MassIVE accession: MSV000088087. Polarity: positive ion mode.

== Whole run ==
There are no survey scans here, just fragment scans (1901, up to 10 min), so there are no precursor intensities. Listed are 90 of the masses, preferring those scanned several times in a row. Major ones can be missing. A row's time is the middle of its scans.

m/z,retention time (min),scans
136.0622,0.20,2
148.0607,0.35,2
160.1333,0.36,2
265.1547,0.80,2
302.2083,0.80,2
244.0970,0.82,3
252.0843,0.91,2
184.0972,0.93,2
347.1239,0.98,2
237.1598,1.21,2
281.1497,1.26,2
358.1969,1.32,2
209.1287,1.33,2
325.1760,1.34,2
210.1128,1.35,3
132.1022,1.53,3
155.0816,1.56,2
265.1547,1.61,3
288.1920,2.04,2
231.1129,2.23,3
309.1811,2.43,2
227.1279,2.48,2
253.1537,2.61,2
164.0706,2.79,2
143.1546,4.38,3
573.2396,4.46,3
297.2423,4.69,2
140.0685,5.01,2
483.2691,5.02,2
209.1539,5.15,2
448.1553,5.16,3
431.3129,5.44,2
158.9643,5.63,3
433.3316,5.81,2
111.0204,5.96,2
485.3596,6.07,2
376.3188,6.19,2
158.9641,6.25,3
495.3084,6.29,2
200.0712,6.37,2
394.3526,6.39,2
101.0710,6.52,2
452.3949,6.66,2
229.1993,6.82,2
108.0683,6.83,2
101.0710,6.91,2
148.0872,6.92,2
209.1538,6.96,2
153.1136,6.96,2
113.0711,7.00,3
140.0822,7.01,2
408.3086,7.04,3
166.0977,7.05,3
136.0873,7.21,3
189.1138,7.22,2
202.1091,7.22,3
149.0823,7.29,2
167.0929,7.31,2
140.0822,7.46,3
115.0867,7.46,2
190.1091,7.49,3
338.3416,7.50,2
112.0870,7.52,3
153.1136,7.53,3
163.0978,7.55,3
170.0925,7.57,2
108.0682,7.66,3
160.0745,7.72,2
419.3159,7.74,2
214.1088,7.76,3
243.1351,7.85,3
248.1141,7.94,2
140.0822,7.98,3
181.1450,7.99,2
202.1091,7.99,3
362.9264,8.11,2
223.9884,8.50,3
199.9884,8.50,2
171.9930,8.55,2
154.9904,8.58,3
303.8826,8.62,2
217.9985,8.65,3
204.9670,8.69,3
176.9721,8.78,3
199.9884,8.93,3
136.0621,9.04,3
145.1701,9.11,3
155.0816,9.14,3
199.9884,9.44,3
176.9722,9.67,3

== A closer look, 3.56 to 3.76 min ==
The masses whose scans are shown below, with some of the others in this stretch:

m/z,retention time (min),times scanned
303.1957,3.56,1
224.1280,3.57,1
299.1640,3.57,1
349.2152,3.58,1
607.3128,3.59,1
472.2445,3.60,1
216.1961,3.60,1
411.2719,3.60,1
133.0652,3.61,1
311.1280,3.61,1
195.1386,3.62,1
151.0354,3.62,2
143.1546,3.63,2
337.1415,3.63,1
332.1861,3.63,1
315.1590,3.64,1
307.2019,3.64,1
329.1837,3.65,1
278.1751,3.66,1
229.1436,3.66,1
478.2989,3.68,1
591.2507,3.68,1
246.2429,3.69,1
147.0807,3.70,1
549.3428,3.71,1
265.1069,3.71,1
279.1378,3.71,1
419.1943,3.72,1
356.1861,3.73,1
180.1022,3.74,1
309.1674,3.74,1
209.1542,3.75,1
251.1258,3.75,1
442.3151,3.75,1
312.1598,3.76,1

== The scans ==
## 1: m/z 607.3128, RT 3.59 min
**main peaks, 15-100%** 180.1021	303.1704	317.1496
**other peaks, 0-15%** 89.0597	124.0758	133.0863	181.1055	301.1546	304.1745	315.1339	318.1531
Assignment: Ion formula probably C33H43N4O7+. Likely class: Tetrapyrroles and derivatives.
Peak formulas, by exact mass:
317.1496 = C17H21N2O4+
315.1339 = C17H19N2O4+
303.1704 = C17H23N2O3+
301.1546 = C17H21N2O3+
180.1021 = C10H14NO2+
124.0758 = C7H10NO+

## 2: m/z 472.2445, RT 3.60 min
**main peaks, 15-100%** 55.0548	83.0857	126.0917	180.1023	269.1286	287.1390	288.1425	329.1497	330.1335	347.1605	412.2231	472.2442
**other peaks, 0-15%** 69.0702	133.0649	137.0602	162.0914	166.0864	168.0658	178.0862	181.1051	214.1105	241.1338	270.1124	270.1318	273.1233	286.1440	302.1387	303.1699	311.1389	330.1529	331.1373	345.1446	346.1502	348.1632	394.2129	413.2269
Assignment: C25H34N3O6+; most likely C25H33N3O6 as [M+H]+. No structure assigned. Likely class: Tetrapyrroles and derivatives.
Peak formulas, by exact mass:
472.2442 = C25H34N3O6+ precursor
412.2231 = C23H30N3O4+ loss of C2H4O2
347.1605 = C18H23N2O5+
345.1446 = C18H21N2O5+
330.1335 = C18H20NO5+
329.1497 = C18H21N2O4+
302.1387 = C17H20NO4+
287.1390 = C16H19N2O3+
273.1233 = C15H17N2O3+
270.1124 = C16H16NO3+
269.1286 = C16H17N2O2+
241.1338 = C15H17N2O+
180.1023 = C10H14NO2+
166.0864 = C9H12NO2+
162.0914 = C10H12NO+
137.0602 = C8H9O2+
126.0917 = C7H12NO+
83.0857 = C6H11+
55.0548 = C4H7+

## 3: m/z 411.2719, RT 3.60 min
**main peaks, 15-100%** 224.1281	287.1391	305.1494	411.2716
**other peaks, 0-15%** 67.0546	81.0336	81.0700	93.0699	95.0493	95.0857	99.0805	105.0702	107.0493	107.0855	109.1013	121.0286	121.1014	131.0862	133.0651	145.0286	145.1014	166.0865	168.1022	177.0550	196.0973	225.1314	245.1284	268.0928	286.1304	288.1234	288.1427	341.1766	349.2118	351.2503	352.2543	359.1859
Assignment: Composition C21H40NaO6+; not identified further. A better scan would help confirm this.

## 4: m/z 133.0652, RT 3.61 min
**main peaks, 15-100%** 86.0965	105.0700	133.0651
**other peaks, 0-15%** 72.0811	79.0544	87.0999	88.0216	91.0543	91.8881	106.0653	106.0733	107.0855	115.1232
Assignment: Losses from the precursor: CO to 105.0700. Small ions: 105.0700 C8H9+, 86.0965 C5H12N+, 72.0811 C4H10N+. No confident formula. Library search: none.

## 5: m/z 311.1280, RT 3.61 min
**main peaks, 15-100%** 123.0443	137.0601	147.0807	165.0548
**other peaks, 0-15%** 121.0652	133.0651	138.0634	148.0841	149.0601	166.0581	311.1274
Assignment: C19H19O4+; most likely C19H18O4 as [M+H]+. No structure assigned.
Peak formulas, by exact mass:
311.1274 = C19H19O4+ precursor
165.0548 = C9H9O3+
147.0807 = C10H11O+
137.0601 = C8H9O2+
133.0651 = C9H9O+
123.0443 = C7H7O2+

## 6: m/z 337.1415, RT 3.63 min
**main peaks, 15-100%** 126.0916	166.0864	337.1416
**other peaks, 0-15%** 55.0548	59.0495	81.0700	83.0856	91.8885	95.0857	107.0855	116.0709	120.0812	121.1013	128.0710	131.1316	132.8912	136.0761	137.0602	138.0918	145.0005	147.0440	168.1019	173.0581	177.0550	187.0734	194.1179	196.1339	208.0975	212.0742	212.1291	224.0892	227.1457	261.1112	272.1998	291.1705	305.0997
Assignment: Small ions: 138.0918 C8H12NO+, 137.0602 C8H9O2+, 136.0761 C8H10NO+, 128.0710 C6H10NO2+, 126.0916 C7H12NO+, 121.1013 C9H13+, 120.0812 C8H10N+, 116.0709 C5H10NO2+, 107.0855 C8H11+, 95.0857 C7H11+, 83.0856 C6H11+, 81.0700 C6H9+, 59.0495 C3H7O+, 55.0548 C4H7+. No confident formula. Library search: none.

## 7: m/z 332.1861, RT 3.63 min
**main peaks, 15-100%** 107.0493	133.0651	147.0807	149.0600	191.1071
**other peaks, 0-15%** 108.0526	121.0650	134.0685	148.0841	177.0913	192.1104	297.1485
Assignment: C19H26NO4+; most likely C19H22O4 as [M+NH4]+. No structure assigned. Likely class: Diarylheptanoids.
Peak formulas, by exact mass:
297.1485 = C19H21O3+ loss of H2O + NH3
191.1071 = C12H15O2+
177.0913 = C11H13O2+
149.0600 = C9H9O2+
147.0807 = C10H11O+
133.0651 = C9H9O+
121.0650 = C8H9O+
107.0493 = C7H7O+
Candidates for C19H22O4 [M+NH4]+, with the chance of each:
Platyphyllonol, O=C(CCc1ccc(O)cc1)CC(O)CCc1ccc(O)cc1 (10%)
O=C(CCc1cccc(O)c1)CC(O)CCc1ccc(O)cc1 (in silico) (7%)
none of these (83%)

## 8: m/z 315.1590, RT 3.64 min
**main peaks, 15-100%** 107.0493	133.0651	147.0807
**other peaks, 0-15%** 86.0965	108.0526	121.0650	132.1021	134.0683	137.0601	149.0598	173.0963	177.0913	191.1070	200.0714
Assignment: Elutes with scan 7, and the two masses fit one molecule, C19H22O4, as [M+NH4]+ there and [M+H]+ here. Going by this scan only: Small ions: 137.0601 C8H9O2+, 121.0650 C8H9O+, 107.0493 C7H7O+, 86.0965 C5H12N+. No confident formula. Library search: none.

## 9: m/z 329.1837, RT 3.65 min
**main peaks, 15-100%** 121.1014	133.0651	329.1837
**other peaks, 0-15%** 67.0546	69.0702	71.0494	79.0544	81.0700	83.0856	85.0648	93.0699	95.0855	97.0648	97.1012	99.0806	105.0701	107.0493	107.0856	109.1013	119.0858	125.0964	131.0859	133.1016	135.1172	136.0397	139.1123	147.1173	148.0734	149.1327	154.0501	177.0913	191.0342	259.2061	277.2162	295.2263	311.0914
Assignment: Ion formula probably C17H26N2NaO3+. A better scan would help confirm this.
Peak formulas, by exact mass:
329.1837 = C17H26N2NaO3+ precursor
177.0913 = C11H13O2+
154.0501 = C7H8NO3+
149.1327 = C11H17+
148.0734 = C7H11NNaO+
147.1173 = C11H15+
139.1123 = C9H15O+
136.0397 = C7H6NO2+
135.1172 = C10H15+
133.1016 = C10H13+
133.0651 = C9H9O+
131.0859 = C10H11+
125.0964 = C8H13O+
121.1014 = C9H13+
119.0858 = C9H11+
109.1013 = C8H13+
107.0856 = C8H11+
107.0493 = C7H7O+
105.0701 = C8H9+
99.0806 = C6H11O+
97.1012 = C7H13+
97.0648 = C6H9O+
95.0855 = C7H11+
93.0699 = C7H9+
85.0648 = C5H9O+
83.0856 = C6H11+
81.0700 = C6H9+
79.0544 = C6H7+
71.0494 = C4H7O+
69.0702 = C5H9+
67.0546 = C5H7+

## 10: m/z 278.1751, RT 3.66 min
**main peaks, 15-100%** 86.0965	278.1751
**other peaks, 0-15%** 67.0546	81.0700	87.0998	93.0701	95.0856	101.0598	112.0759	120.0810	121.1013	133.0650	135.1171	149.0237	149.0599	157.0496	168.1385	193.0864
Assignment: Likely O=C(CCCCc1ccc(O)c(O)c1)N1CCCCC1 (C16H23NO3, [M+H]+).
Peak formulas, by exact mass:
278.1751 = C16H24NO3+ precursor
168.1385 = C10H18NO+
149.0599 = C9H9O2+
149.0237 = C8H5O3+
135.1171 = C10H15+
121.1013 = C9H13+
120.0810 = C8H10N+
112.0759 = C6H10NO+
95.0856 = C7H11+
86.0965 = C5H12N+
81.0700 = C6H9+
Candidates for C16H23NO3 [M+H]+, with the chance of each:
O=C(CCCCc1ccc(O)c(O)c1)N1CCCCC1 (76%)
none of these (24%)

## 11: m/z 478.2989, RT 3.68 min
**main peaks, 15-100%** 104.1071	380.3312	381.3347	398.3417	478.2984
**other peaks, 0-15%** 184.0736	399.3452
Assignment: Ion formula probably C27H44NO4S+. Likely class: Steroids and steroid derivatives.
Peak formulas, by exact mass:
478.2984 = C27H44NO4S+ precursor
398.3417 = C27H44NO+ loss of SO3
380.3312 = C27H42N+ loss of H2O4S
104.1071 = C5H14NO+

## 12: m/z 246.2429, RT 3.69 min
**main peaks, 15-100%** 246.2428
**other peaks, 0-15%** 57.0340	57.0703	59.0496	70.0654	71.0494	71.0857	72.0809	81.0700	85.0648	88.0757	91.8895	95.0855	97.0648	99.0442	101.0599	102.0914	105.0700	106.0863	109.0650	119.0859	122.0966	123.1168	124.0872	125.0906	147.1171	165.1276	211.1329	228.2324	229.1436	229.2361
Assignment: Composition C14H32NO2+; not identified further. Likely class: Fatty Acyls.
Peak formulas, by exact mass:
246.2428 = C14H32NO2+ precursor
228.2324 = C14H30NO+ loss of H2O
123.1168 = C9H15+
101.0599 = C5H9O2+
97.0648 = C6H9O+
95.0855 = C7H11+
85.0648 = C5H9O+
81.0700 = C6H9+
71.0857 = C5H11+
59.0496 = C3H7O+
57.0703 = C4H9+

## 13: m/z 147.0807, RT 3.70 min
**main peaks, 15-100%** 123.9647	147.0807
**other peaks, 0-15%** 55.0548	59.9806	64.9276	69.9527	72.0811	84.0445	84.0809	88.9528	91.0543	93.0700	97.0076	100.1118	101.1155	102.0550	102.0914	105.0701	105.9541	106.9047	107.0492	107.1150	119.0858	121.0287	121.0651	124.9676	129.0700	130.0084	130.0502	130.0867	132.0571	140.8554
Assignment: Ion formula probably C10H11O+.

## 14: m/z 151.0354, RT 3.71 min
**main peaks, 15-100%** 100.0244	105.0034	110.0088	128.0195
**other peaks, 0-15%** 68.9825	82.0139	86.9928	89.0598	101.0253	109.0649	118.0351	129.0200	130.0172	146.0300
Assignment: Probably not a sample metabolite as such: magnesium adduct ion, MgC5H7N2O2+.

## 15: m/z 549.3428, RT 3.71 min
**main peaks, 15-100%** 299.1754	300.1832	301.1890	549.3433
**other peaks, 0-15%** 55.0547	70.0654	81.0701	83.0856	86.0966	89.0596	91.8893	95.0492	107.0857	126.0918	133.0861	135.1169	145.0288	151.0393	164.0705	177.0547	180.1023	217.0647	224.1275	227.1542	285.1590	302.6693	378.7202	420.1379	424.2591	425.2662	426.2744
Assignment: Small ions: 95.0492 C6H7O+, 89.0596 C4H9O2+, 86.0966 C5H12N+, 83.0856 C6H11+. No confident formula. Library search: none.

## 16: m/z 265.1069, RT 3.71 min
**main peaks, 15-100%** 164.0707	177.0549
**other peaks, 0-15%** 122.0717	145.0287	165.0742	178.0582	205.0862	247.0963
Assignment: Ion formula probably C14H17O5+. This ion alone may not settle the call. Much of the strong signal is not assigned to this ion.

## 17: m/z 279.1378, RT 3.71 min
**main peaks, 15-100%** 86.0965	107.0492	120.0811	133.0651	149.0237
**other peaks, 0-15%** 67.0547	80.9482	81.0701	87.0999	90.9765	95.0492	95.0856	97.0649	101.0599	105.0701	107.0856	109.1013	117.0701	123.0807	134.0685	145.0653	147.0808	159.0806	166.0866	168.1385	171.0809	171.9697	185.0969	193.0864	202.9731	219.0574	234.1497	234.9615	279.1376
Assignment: Small ions: 120.0811 C8H10N+, 107.0856 C8H11+, 107.0492 C7H7O+, 105.0701 C8H9+, 86.0965 C5H12N+, 81.0701 C6H9+. Tentative formulas, best first: C11H23N2O4S+, score 0.13. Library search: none.

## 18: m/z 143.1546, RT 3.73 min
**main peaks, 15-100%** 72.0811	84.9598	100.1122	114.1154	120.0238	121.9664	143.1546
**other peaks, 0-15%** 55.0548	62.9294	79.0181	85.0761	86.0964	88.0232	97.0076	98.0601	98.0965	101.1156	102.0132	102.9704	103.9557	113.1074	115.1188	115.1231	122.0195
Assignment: C8H19N2+; most likely C8H18N2 as [M+H]+. No structure assigned.
Peak formulas, by exact mass:
143.1546 = C8H19N2+ precursor
100.1122 = C6H14N+ loss of C2H5N
98.0965 = C6H12N+ loss of C2H7N
86.0964 = C5H12N+ loss of C3H7N
85.0761 = C4H9N2+ loss of C4H10
72.0811 = C4H10N+ loss of C4H9N

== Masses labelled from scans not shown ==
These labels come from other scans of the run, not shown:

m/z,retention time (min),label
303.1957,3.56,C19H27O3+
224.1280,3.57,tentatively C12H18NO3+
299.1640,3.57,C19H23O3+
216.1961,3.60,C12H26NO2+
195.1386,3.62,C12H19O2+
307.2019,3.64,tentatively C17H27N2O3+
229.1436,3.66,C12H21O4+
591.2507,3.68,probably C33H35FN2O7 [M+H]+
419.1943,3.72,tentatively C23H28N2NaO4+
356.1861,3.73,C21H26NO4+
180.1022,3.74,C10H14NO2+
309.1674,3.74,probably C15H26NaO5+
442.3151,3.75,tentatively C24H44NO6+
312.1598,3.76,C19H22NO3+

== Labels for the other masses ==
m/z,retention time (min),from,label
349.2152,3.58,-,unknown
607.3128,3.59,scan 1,tentatively C33H43N4O7+
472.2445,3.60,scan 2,probably C25H33N3O6 [M+H]+
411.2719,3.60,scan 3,probably C21H40NaO6+
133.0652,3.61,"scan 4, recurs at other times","unknown (perhaps background, or a peak's tail)"
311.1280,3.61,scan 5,probably C19H18O4 [M+H]+
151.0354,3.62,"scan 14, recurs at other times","probably a magnesium adduct ion (perhaps background, or a peak's tail)"
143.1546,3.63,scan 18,probably C8H18N2 [M+H]+
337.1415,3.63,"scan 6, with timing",probably [M+Na]+ of the molecule that gives 332.1861 (C19H22O4)
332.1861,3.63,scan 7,probably C19H22O4 [M+NH4]+
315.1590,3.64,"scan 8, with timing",probably [M+H]+ of the molecule that gives 332.1861 (C19H22O4)
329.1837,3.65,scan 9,tentatively C17H26N2NaO3+
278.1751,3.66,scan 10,"likely O=C(CCCCc1ccc(O)c(O)c1)N1CCCCC1, C16H23NO3 [M+H]+"
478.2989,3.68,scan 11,tentatively C27H44NO4S+
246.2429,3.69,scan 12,C14H32NO2+
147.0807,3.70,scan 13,tentatively C10H11O+
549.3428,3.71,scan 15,unknown
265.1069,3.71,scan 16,tentatively C14H17O5+ (the spectrum may be mixed)
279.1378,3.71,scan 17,unknown
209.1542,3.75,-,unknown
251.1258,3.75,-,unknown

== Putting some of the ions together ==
- At 3.63 min, 3 masses probably come from one molecule, C19H22O4: 332.1861 [M+NH4]+, 315.1590 [M+H]+ and 337.1415 [M+Na]+.